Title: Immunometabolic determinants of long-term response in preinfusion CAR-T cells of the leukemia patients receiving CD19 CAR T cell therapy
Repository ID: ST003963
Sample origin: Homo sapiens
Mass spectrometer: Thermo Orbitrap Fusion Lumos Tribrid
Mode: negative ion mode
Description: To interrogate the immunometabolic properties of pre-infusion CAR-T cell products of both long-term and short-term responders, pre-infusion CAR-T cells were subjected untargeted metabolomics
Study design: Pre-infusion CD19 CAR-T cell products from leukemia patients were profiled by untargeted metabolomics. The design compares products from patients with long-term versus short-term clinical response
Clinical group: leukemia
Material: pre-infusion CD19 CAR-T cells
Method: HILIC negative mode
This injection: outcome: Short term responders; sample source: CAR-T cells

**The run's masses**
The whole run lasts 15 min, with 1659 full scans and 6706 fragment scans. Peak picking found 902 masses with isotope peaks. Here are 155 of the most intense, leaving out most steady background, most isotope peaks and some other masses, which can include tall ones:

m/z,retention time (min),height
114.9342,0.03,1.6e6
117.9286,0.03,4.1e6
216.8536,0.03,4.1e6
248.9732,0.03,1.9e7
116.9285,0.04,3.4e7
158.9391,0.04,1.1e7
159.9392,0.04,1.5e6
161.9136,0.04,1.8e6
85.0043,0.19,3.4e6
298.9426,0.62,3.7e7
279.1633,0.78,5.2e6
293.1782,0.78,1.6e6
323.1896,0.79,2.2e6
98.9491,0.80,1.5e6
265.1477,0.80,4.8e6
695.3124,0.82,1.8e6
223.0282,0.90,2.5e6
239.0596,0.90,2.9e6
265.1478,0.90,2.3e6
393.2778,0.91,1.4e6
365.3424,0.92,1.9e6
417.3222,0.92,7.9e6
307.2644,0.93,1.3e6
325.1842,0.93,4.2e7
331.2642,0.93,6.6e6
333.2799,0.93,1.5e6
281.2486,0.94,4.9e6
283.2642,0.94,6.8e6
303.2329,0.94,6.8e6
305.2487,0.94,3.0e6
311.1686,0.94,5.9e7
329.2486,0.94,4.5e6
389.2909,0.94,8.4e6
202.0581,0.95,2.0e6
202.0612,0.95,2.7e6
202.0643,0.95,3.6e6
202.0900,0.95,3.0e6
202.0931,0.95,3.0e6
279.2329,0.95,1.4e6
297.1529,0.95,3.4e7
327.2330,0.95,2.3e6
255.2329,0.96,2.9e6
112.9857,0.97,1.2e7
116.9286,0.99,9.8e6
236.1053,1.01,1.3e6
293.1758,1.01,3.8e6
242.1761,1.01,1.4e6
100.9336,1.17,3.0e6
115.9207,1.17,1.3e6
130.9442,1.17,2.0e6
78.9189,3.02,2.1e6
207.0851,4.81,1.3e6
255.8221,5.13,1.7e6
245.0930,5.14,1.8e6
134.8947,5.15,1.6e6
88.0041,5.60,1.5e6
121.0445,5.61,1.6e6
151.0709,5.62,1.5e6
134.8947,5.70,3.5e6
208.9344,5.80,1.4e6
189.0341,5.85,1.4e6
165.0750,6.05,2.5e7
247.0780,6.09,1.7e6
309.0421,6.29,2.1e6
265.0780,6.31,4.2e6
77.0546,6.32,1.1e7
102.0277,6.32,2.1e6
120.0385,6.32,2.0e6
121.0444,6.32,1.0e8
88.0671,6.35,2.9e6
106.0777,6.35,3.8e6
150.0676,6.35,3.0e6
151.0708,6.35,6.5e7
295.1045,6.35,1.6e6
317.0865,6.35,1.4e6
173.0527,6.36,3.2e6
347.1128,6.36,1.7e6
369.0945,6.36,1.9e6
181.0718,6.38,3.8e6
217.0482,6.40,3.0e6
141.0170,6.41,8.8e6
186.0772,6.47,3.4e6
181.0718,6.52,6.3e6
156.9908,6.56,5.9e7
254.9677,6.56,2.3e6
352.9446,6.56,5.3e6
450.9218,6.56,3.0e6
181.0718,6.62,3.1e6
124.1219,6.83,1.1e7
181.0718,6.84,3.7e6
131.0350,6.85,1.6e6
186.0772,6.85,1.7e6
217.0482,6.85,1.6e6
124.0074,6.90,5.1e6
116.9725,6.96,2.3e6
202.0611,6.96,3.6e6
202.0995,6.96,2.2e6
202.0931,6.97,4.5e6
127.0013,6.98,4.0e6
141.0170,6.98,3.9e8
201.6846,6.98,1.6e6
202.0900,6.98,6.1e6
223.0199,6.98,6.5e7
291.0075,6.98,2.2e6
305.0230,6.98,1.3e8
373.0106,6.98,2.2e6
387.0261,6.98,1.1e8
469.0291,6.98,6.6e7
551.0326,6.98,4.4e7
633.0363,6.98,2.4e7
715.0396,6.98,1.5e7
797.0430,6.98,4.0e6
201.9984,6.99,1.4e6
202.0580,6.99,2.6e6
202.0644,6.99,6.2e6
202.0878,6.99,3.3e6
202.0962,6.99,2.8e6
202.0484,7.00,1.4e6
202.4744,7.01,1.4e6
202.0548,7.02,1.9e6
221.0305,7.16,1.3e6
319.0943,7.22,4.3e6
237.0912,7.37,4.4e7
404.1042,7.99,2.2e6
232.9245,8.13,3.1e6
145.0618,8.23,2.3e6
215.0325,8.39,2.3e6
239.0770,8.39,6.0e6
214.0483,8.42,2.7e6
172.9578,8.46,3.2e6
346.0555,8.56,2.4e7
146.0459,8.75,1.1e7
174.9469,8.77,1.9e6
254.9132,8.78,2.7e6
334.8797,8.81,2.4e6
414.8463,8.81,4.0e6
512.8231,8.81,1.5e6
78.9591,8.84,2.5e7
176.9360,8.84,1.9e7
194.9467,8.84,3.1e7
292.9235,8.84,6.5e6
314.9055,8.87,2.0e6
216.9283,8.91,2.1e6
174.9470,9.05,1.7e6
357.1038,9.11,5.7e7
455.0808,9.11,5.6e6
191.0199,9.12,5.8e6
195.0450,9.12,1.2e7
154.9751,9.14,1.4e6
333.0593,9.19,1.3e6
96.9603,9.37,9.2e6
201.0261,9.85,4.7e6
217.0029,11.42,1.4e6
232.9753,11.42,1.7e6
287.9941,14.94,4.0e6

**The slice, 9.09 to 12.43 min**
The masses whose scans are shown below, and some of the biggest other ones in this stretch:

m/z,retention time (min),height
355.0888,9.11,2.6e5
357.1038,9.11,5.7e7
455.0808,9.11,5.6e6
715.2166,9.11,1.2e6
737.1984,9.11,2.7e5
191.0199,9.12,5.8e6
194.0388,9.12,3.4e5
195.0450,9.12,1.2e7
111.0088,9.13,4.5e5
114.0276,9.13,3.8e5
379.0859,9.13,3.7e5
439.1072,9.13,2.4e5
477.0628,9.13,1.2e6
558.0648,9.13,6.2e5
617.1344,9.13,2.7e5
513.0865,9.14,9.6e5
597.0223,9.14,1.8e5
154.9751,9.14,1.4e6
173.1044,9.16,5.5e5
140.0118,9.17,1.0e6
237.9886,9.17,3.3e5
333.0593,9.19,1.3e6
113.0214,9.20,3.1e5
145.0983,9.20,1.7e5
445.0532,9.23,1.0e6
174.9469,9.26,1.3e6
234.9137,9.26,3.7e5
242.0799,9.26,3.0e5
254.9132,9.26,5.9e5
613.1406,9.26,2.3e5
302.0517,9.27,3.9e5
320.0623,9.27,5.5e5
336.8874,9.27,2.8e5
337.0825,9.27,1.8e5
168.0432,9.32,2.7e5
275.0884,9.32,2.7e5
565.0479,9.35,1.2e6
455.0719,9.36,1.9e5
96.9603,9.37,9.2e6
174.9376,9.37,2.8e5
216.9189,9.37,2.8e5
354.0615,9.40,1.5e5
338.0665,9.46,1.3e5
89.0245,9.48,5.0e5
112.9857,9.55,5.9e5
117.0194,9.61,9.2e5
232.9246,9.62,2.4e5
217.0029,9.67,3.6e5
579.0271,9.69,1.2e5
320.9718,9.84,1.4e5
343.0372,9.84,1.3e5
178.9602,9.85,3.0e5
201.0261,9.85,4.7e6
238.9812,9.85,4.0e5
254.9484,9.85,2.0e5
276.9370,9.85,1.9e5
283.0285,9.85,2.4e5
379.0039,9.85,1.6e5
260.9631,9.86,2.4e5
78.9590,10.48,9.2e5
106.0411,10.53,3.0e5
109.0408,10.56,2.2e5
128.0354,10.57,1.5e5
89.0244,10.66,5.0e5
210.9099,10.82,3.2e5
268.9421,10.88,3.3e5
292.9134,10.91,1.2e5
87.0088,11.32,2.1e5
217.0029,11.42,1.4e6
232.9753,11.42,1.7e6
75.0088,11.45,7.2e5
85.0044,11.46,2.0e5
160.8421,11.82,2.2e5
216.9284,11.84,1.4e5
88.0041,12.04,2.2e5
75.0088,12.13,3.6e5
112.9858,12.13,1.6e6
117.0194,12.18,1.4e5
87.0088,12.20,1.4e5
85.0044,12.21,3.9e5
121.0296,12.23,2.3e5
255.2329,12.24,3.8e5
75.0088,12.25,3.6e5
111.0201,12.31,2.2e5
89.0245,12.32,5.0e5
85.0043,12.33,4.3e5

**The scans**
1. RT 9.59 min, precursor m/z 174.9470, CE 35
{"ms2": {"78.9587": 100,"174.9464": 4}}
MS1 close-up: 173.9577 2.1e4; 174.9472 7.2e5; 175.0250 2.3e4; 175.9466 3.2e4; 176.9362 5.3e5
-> Likely inorganic or metal-containing ion. Estimated probability 0.80.

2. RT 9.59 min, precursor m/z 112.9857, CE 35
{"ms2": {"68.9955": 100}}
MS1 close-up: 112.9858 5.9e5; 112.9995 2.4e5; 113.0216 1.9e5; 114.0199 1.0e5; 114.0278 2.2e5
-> Tentatively Trifluoroacetic acid, O=C(O)C(F)(F)F (C2HF3O2, [M-H]-). Estimated probability 0.55. Class: Carboxylic acids and derivatives. This scan alone may not settle the call.
Annotated peaks:
68.9955: CF3- (loss of CO2)
Possible structures for C2HF3O2 [M-H]- (probability):
Trifluoroacetic acid, O=C(O)C(F)(F)F: 0.55
2,2-difluoro-2-hydroxyacetyl fluoride, O=C(F)C(O)(F)F: 0.07
3,3,4-trifluorodioxetane, FC1OOC1(F)F: 0.03
none of these: 0.35

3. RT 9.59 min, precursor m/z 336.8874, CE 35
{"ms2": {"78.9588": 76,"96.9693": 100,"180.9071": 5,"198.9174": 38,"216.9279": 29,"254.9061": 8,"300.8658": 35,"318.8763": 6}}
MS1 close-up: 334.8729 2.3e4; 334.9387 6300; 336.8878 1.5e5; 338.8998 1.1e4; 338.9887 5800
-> Likely inorganic or metal-containing ion. Estimated probability 0.80.

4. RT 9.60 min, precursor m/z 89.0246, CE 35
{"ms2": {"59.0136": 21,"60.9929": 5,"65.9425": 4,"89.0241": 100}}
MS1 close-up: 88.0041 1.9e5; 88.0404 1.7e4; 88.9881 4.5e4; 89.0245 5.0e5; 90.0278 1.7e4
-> C3H5O3-; most likely C3H6O3 as [M-H]-. No structure assigned. Estimated probability 0.87.
Annotated peaks:
59.0136: C2H3O2- (loss of CH2O)
60.9929: CHO3- (loss of C2H4)
89.0241: C3H5O3- (precursor)
Possible structures for C3H6O3 [M-H]- (probability):
3-hydroxypropionic acid, O=C(O)CCO: 0.14
oxetane-2,2-diol, OC1(O)CCO1: 0.08
Methoxyacetic acid, COCC(=O)O: 0.05
2-methyloxirane-2,3-diol, CC1(O)OC1O: 0.05
2-(hydroxymethyl)oxiran-2-ol, OCC1(O)CO1: 0.05
none of these: 0.63

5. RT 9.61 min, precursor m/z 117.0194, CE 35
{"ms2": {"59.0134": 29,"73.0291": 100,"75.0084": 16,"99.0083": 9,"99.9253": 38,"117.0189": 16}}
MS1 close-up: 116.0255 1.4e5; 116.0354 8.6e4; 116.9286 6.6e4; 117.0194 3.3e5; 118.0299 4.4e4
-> Tentatively Succinic acid, O=C(O)CCC(=O)O (C4H6O4, [M-H]-). Estimated probability 0.63.
Annotated peaks:
59.0134: C2H3O2- (loss of C2H2O2)
73.0291: C3H5O2- (loss of CO2)
75.0084: C2H3O3- (loss of C2H2O)
99.0083: C4H3O3- (loss of H2O)
117.0189: C4H5O4- (precursor)
Possible structures for C4H6O4 [M-H]- (probability):
Succinic acid, O=C(O)CCC(=O)O: 0.63
none of these: 0.37

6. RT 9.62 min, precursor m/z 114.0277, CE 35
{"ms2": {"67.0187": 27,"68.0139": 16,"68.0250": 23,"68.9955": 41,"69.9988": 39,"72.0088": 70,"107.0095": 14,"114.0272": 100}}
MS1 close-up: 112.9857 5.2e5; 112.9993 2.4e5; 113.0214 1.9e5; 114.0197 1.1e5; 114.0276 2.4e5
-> No confident formula. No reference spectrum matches.

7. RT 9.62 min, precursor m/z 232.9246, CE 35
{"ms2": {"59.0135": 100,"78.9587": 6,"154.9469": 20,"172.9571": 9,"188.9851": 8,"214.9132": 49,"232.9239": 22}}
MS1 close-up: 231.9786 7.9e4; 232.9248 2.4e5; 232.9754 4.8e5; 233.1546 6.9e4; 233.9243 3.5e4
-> Likely inorganic or metal-containing ion. Estimated probability 0.80. The spectrum may be mixed.

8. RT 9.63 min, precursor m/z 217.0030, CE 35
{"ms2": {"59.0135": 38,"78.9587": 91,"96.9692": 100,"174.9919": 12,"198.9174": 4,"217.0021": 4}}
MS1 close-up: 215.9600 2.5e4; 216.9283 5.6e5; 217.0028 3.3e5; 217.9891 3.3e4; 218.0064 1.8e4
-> Fragments with one fitting formula: 59.0135 C2H3O2-. No confident formula. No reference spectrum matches. The spectrum may be mixed.

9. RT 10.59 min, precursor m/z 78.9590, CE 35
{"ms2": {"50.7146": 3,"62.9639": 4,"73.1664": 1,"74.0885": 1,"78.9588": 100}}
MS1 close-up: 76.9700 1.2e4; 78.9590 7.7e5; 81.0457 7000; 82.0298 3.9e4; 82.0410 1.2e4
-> Tentative composition CClO2-. This scan alone may not settle the call.

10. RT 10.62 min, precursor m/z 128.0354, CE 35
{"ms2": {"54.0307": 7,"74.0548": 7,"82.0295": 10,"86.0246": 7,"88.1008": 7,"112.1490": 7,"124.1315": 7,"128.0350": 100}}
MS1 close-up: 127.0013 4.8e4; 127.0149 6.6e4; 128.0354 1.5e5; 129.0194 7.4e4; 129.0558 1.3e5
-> Ion formula C5H6NO3-; adduct and structure open.

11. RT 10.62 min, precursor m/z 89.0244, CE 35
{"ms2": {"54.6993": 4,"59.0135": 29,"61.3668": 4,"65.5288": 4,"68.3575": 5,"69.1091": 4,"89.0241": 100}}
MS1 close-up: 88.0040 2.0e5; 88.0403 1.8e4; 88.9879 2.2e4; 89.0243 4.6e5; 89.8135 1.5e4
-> Tentatively 3-hydroxypropionic acid, O=C(O)CCO (C3H6O3, [M-H]-). This scan alone may not settle the call. Estimated probability 0.59.
Annotated peaks:
59.0135: C2H3O2- (loss of CH2O)
89.0241: C3H5O3- (precursor)
Possible structures for C3H6O3 [M-H]- (probability):
3-hydroxypropionic acid, O=C(O)CCO: 0.59
oxetane-2,2-diol, OC1(O)CCO1: 0.04
3-(hydroxymethyl)oxiran-2-ol, OCC1OC1O: 0.03
Methoxyacetic acid, COCC(=O)O: 0.03
none of these: 0.31

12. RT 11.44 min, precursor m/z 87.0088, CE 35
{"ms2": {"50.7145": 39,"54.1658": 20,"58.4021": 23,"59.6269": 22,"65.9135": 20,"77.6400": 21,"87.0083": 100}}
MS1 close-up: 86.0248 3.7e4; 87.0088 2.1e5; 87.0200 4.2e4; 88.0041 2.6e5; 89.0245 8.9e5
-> Ion formula C3H3O3-; adduct and structure open. This scan alone may not settle the call. Some main peaks are unassigned, so the spectrum may be mixed.

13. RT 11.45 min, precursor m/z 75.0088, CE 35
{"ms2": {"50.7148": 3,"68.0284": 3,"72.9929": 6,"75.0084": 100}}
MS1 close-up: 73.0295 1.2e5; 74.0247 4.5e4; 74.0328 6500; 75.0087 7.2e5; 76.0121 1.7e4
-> Ion formula C2H3O3-; adduct and structure open. This scan alone may not settle the call.

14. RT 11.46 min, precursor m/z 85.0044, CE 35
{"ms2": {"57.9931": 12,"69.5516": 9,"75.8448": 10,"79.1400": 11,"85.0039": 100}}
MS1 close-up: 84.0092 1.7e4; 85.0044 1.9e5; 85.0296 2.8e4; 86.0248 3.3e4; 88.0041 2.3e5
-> Ion formula C2HN2O2-; adduct and structure open. This scan alone may not settle the call.

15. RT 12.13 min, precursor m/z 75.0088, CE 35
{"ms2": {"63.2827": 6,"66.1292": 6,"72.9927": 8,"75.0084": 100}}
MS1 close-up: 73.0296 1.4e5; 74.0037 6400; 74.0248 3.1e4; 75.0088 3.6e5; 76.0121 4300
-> Ion formula C2H3O3-; adduct and structure open. This scan alone may not settle the call.

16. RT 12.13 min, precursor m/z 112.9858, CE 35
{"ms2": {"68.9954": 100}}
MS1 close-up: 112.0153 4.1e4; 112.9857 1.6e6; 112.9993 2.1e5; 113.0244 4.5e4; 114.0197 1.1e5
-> Likely Trifluoroacetic acid, O=C(O)C(F)(F)F (C2HF3O2, [M-H]-). Estimated probability 0.77. Class: Carboxylic acids and derivatives. This scan alone may not settle the call.
Annotated peaks:
68.9954: CF3- (loss of CO2)
Possible structures for C2HF3O2 [M-H]- (probability):
Trifluoroacetic acid, O=C(O)C(F)(F)F: 0.77
none of these: 0.23

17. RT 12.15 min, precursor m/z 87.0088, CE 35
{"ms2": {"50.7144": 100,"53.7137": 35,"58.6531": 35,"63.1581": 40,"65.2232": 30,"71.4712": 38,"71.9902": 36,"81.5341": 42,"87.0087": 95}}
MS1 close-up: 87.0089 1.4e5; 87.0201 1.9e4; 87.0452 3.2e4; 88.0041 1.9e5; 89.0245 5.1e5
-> Ion formula C3H3O3-; adduct and structure open. This scan alone may not settle the call. Some main peaks are unassigned, so the spectrum may be mixed.

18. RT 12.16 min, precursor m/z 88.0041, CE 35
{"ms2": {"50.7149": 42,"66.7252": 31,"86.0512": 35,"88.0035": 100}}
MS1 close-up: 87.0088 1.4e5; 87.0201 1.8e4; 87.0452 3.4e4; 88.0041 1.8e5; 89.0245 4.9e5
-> Ion formula C2H2NO3-; adduct and structure open. This scan alone may not settle the call.

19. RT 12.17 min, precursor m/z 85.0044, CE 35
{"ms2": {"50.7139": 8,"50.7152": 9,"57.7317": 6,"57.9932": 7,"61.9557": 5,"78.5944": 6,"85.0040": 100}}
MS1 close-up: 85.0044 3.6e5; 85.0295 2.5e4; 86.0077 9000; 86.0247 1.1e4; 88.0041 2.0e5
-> Ion formula C2HN2O2-; adduct and structure open. This scan alone may not settle the call.

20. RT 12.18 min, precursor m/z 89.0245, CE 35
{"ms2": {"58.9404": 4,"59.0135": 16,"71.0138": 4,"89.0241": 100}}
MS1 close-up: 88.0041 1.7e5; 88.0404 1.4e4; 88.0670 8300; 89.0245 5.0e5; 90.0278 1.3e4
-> C3H5O3-; most likely C3H6O3 as [M-H]-. No structure assigned. Estimated probability 0.90.
Annotated peaks:
59.0135: C2H3O2- (loss of CH2O)
71.0138: C3H3O2- (loss of H2O)
89.0241: C3H5O3- (precursor)
Possible structures for C3H6O3 [M-H]- (probability):
2-methyloxirane-2,3-diol, CC1(O)OC1O: 0.26
Dihydroxyacetone, O=C(CO)CO: 0.11
cyclopropane-1,1,2-triol, OC1CC1(O)O: 0.10
2-(hydroxymethyl)oxiran-2-ol, OCC1(O)CO1: 0.04
none of these: 0.49

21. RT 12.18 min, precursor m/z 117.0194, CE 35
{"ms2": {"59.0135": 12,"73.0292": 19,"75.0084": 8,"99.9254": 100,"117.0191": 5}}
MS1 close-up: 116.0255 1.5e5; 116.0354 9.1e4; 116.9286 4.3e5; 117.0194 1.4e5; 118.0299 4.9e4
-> C4H5O4-; most likely C4H6O4 as [M-H]-. No structure assigned. The spectrum may be mixed.

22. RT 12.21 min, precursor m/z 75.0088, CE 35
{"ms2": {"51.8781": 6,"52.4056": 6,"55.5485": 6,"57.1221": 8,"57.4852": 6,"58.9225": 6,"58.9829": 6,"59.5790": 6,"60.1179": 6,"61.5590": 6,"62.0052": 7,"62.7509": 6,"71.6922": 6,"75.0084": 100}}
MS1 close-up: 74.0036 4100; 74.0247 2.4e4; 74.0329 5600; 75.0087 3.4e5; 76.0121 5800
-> Ion formula C2H3O3-; adduct and structure open.

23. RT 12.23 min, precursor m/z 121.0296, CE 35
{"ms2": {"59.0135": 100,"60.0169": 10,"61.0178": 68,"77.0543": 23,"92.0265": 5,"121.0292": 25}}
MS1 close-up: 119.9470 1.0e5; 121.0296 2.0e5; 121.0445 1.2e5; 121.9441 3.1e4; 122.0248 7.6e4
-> C7H5O2-; most likely C7H6O2 as [M-H]-. No structure assigned.

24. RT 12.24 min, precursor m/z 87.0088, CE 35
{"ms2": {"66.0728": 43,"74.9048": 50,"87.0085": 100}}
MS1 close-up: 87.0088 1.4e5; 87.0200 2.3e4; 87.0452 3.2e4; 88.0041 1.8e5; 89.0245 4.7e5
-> Ion formula C3H3O3-; adduct and structure open. This scan alone may not settle the call.

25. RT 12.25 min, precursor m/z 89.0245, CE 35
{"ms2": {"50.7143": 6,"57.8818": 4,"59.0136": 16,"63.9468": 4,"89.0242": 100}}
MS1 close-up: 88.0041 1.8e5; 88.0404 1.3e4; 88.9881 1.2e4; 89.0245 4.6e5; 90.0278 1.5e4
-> C3H5O3-; most likely C3H6O3 as [M-H]-. No structure assigned. This scan alone may not settle the call. Estimated probability 0.83.
Annotated peaks:
59.0136: C2H3O2- (loss of CH2O)
89.0242: C3H5O3- (precursor)
Possible structures for C3H6O3 [M-H]- (probability):
Dihydroxyacetone, O=C(CO)CO: 0.32
cyclopropane-1,1,2-triol, OC1CC1(O)O: 0.10
3-(hydroxymethyl)oxiran-2-ol, OCC1OC1O: 0.09
none of these: 0.49

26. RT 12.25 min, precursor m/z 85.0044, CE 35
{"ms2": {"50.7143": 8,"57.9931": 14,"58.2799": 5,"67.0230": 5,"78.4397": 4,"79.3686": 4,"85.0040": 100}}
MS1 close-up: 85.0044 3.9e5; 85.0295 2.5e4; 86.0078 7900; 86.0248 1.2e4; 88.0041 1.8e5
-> C2HN2O2-; most likely C2H2N2O2 as [M-H]-. No structure assigned.

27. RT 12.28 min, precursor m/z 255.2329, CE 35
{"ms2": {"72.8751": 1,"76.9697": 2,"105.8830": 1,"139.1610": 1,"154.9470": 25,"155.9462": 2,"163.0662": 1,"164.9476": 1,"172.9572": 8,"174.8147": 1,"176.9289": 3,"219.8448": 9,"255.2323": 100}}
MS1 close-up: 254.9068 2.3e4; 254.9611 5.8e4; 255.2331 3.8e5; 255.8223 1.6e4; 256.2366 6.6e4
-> Ion formula C16H31O2-; adduct and structure open.

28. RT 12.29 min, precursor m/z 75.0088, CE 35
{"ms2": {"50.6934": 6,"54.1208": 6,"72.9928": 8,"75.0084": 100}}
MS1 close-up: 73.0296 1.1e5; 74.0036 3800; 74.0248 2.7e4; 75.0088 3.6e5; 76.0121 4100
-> Ion formula C2H3O3-; adduct and structure open. This scan alone may not settle the call.

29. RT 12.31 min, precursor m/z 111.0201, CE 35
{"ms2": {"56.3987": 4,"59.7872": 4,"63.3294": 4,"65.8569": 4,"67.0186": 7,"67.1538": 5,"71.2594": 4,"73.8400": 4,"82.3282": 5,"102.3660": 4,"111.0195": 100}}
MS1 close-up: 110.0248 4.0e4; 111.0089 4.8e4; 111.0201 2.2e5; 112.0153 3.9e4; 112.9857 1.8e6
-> Ion formula C4H3N2O2-; adduct and structure open. This scan alone may not settle the call.

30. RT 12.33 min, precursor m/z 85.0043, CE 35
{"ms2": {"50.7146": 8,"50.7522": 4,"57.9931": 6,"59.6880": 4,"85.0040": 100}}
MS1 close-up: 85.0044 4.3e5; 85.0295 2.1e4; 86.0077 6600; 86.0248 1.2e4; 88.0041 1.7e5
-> Ion formula C2HN2O2-; adduct and structure open. This scan alone may not settle the call.

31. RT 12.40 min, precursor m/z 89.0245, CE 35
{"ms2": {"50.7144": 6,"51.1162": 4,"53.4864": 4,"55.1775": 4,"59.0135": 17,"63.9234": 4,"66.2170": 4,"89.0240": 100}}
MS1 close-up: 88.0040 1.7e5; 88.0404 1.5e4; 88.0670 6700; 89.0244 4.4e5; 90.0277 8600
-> Ion formula C3H5O3-; adduct and structure open. This scan alone may not settle the call.

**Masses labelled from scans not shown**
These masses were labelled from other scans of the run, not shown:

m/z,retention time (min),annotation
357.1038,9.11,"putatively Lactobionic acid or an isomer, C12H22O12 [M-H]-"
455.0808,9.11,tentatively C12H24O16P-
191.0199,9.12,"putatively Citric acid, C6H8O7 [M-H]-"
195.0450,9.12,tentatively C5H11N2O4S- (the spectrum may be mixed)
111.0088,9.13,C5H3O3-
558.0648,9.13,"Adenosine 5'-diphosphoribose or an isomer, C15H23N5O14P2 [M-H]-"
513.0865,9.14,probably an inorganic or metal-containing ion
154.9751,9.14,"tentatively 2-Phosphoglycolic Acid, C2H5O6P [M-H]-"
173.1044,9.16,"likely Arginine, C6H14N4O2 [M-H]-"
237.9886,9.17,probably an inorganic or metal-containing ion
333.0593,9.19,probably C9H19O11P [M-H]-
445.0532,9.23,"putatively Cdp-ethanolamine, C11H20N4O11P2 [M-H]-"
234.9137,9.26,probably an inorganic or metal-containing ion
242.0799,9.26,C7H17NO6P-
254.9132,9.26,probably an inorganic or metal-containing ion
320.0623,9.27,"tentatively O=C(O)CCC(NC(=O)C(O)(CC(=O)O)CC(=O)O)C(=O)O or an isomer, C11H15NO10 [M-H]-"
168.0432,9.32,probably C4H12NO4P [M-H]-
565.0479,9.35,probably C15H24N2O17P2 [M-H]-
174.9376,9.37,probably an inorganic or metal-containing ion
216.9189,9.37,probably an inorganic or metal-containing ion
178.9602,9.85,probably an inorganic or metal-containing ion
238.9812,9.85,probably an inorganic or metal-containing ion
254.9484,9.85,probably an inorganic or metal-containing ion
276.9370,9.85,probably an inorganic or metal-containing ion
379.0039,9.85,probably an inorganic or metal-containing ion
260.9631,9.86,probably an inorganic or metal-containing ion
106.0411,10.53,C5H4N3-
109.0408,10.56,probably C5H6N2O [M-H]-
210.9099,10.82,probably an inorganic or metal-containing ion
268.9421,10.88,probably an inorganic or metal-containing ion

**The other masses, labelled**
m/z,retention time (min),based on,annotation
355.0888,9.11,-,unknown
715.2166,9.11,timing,probably [2M-H]- of the molecule that gives 357.1038 (putatively Lactobionic acid or an isomer)
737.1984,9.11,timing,probably [2M+Na-2H]- of the molecule that gives 357.1038 (putatively Lactobionic acid or an isomer)
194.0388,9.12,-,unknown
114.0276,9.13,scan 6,unknown
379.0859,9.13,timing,probably [M+Na-2H]- of the molecule that gives 357.1038 (putatively Lactobionic acid or an isomer)
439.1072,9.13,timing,probably [M-H+CH3COONa]- of the molecule that gives 357.1038 (putatively Lactobionic acid or an isomer)
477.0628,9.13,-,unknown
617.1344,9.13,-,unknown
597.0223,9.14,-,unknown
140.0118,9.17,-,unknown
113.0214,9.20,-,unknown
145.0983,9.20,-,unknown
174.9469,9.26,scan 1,probably an inorganic or metal-containing ion
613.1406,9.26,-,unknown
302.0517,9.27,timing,probably [M-H-H2O]- of the molecule that gives 320.0623 (tentatively O=C(O)CCC(NC(=O)C(O)(CC(=O)O)CC(=O)O)C(=O)O or an isomer)
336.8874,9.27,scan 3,probably an inorganic or metal-containing ion
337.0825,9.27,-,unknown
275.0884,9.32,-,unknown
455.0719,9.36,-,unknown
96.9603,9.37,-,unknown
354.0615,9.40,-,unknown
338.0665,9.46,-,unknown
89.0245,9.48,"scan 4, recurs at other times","probably C3H6O3 [M-H]- (perhaps background, or a peak's tail)"
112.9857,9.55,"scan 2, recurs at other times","tentatively Trifluoroacetic acid, C2HF3O2 [M-H]-, usually a lab contaminant (perhaps background, or a peak's tail)"
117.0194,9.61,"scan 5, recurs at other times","tentatively Succinic acid, C4H6O4 [M-H]- (perhaps background, or a peak's tail)"
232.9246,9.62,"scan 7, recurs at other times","probably an inorganic or metal-containing ion (perhaps background, or a peak's tail)"
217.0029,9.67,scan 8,unknown
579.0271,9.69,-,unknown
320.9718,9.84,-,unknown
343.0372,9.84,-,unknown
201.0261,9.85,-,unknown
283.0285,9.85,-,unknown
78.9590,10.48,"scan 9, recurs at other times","tentatively CClO2- (perhaps background, or a peak's tail)"
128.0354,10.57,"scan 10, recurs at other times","probably C5H6NO3- (perhaps background, or a peak's tail)"
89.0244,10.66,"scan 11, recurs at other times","tentatively 3-hydroxypropionic acid, C3H6O3 [M-H]- (perhaps background, or a peak's tail)"
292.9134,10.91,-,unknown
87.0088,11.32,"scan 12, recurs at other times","probably C3H3O3- (the spectrum may be mixed) (perhaps background, or a peak's tail)"
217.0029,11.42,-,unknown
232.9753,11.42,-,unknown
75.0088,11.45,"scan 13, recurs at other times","probably C2H3O3- (perhaps background, or a peak's tail)"
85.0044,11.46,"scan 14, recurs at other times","probably C2HN2O2- (perhaps background, or a peak's tail)"
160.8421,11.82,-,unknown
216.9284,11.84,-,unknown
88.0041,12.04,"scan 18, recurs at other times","probably C2H2NO3- (perhaps background, or a peak's tail)"
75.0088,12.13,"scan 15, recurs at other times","probably C2H3O3- (perhaps background, or a peak's tail)"
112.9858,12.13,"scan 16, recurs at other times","likely Trifluoroacetic acid, C2HF3O2 [M-H]-, usually a lab contaminant (perhaps background, or a peak's tail)"
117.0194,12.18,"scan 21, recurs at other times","probably C4H6O4 [M-H]- (the spectrum may be mixed) (perhaps background, or a peak's tail)"
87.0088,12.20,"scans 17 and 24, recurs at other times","probably C3H3O3- (the spectrum may be mixed) (perhaps background, or a peak's tail)"
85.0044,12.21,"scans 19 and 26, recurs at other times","probably C2H2N2O2 [M-H]- (perhaps background, or a peak's tail)"
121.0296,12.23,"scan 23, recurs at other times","probably C7H6O2 [M-H]- (perhaps background, or a peak's tail)"
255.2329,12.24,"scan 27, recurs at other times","probably C16H31O2- (perhaps background, or a peak's tail)"
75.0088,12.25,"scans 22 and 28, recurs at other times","probably C2H3O3- (perhaps background, or a peak's tail)"
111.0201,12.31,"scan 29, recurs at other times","probably C4H3N2O2- (perhaps background, or a peak's tail)"
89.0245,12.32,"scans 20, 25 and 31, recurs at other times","probably C3H6O3 [M-H]- (perhaps background, or a peak's tail)"
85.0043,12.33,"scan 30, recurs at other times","probably C2HN2O2- (perhaps background, or a peak's tail)"

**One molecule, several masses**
- At 9.11 min, 5 masses probably come from one molecule, putatively Lactobionic acid or an isomer (C12H22O12): 357.1038 [M-H]-, 379.0859 [M+Na-2H]-, 439.1072 [M-H+CH3COONa]-, 715.2166 [2M-H]- and 737.1984 [2M+Na-2H]-.
- At 9.27 min, 2 masses probably come from one molecule, tentatively O=C(O)CCC(NC(=O)C(O)(CC(=O)O)CC(=O)O)C(=O)O or an isomer (C11H15NO10): 320.0623 [M-H]- and 302.0517 [M-H-H2O]-.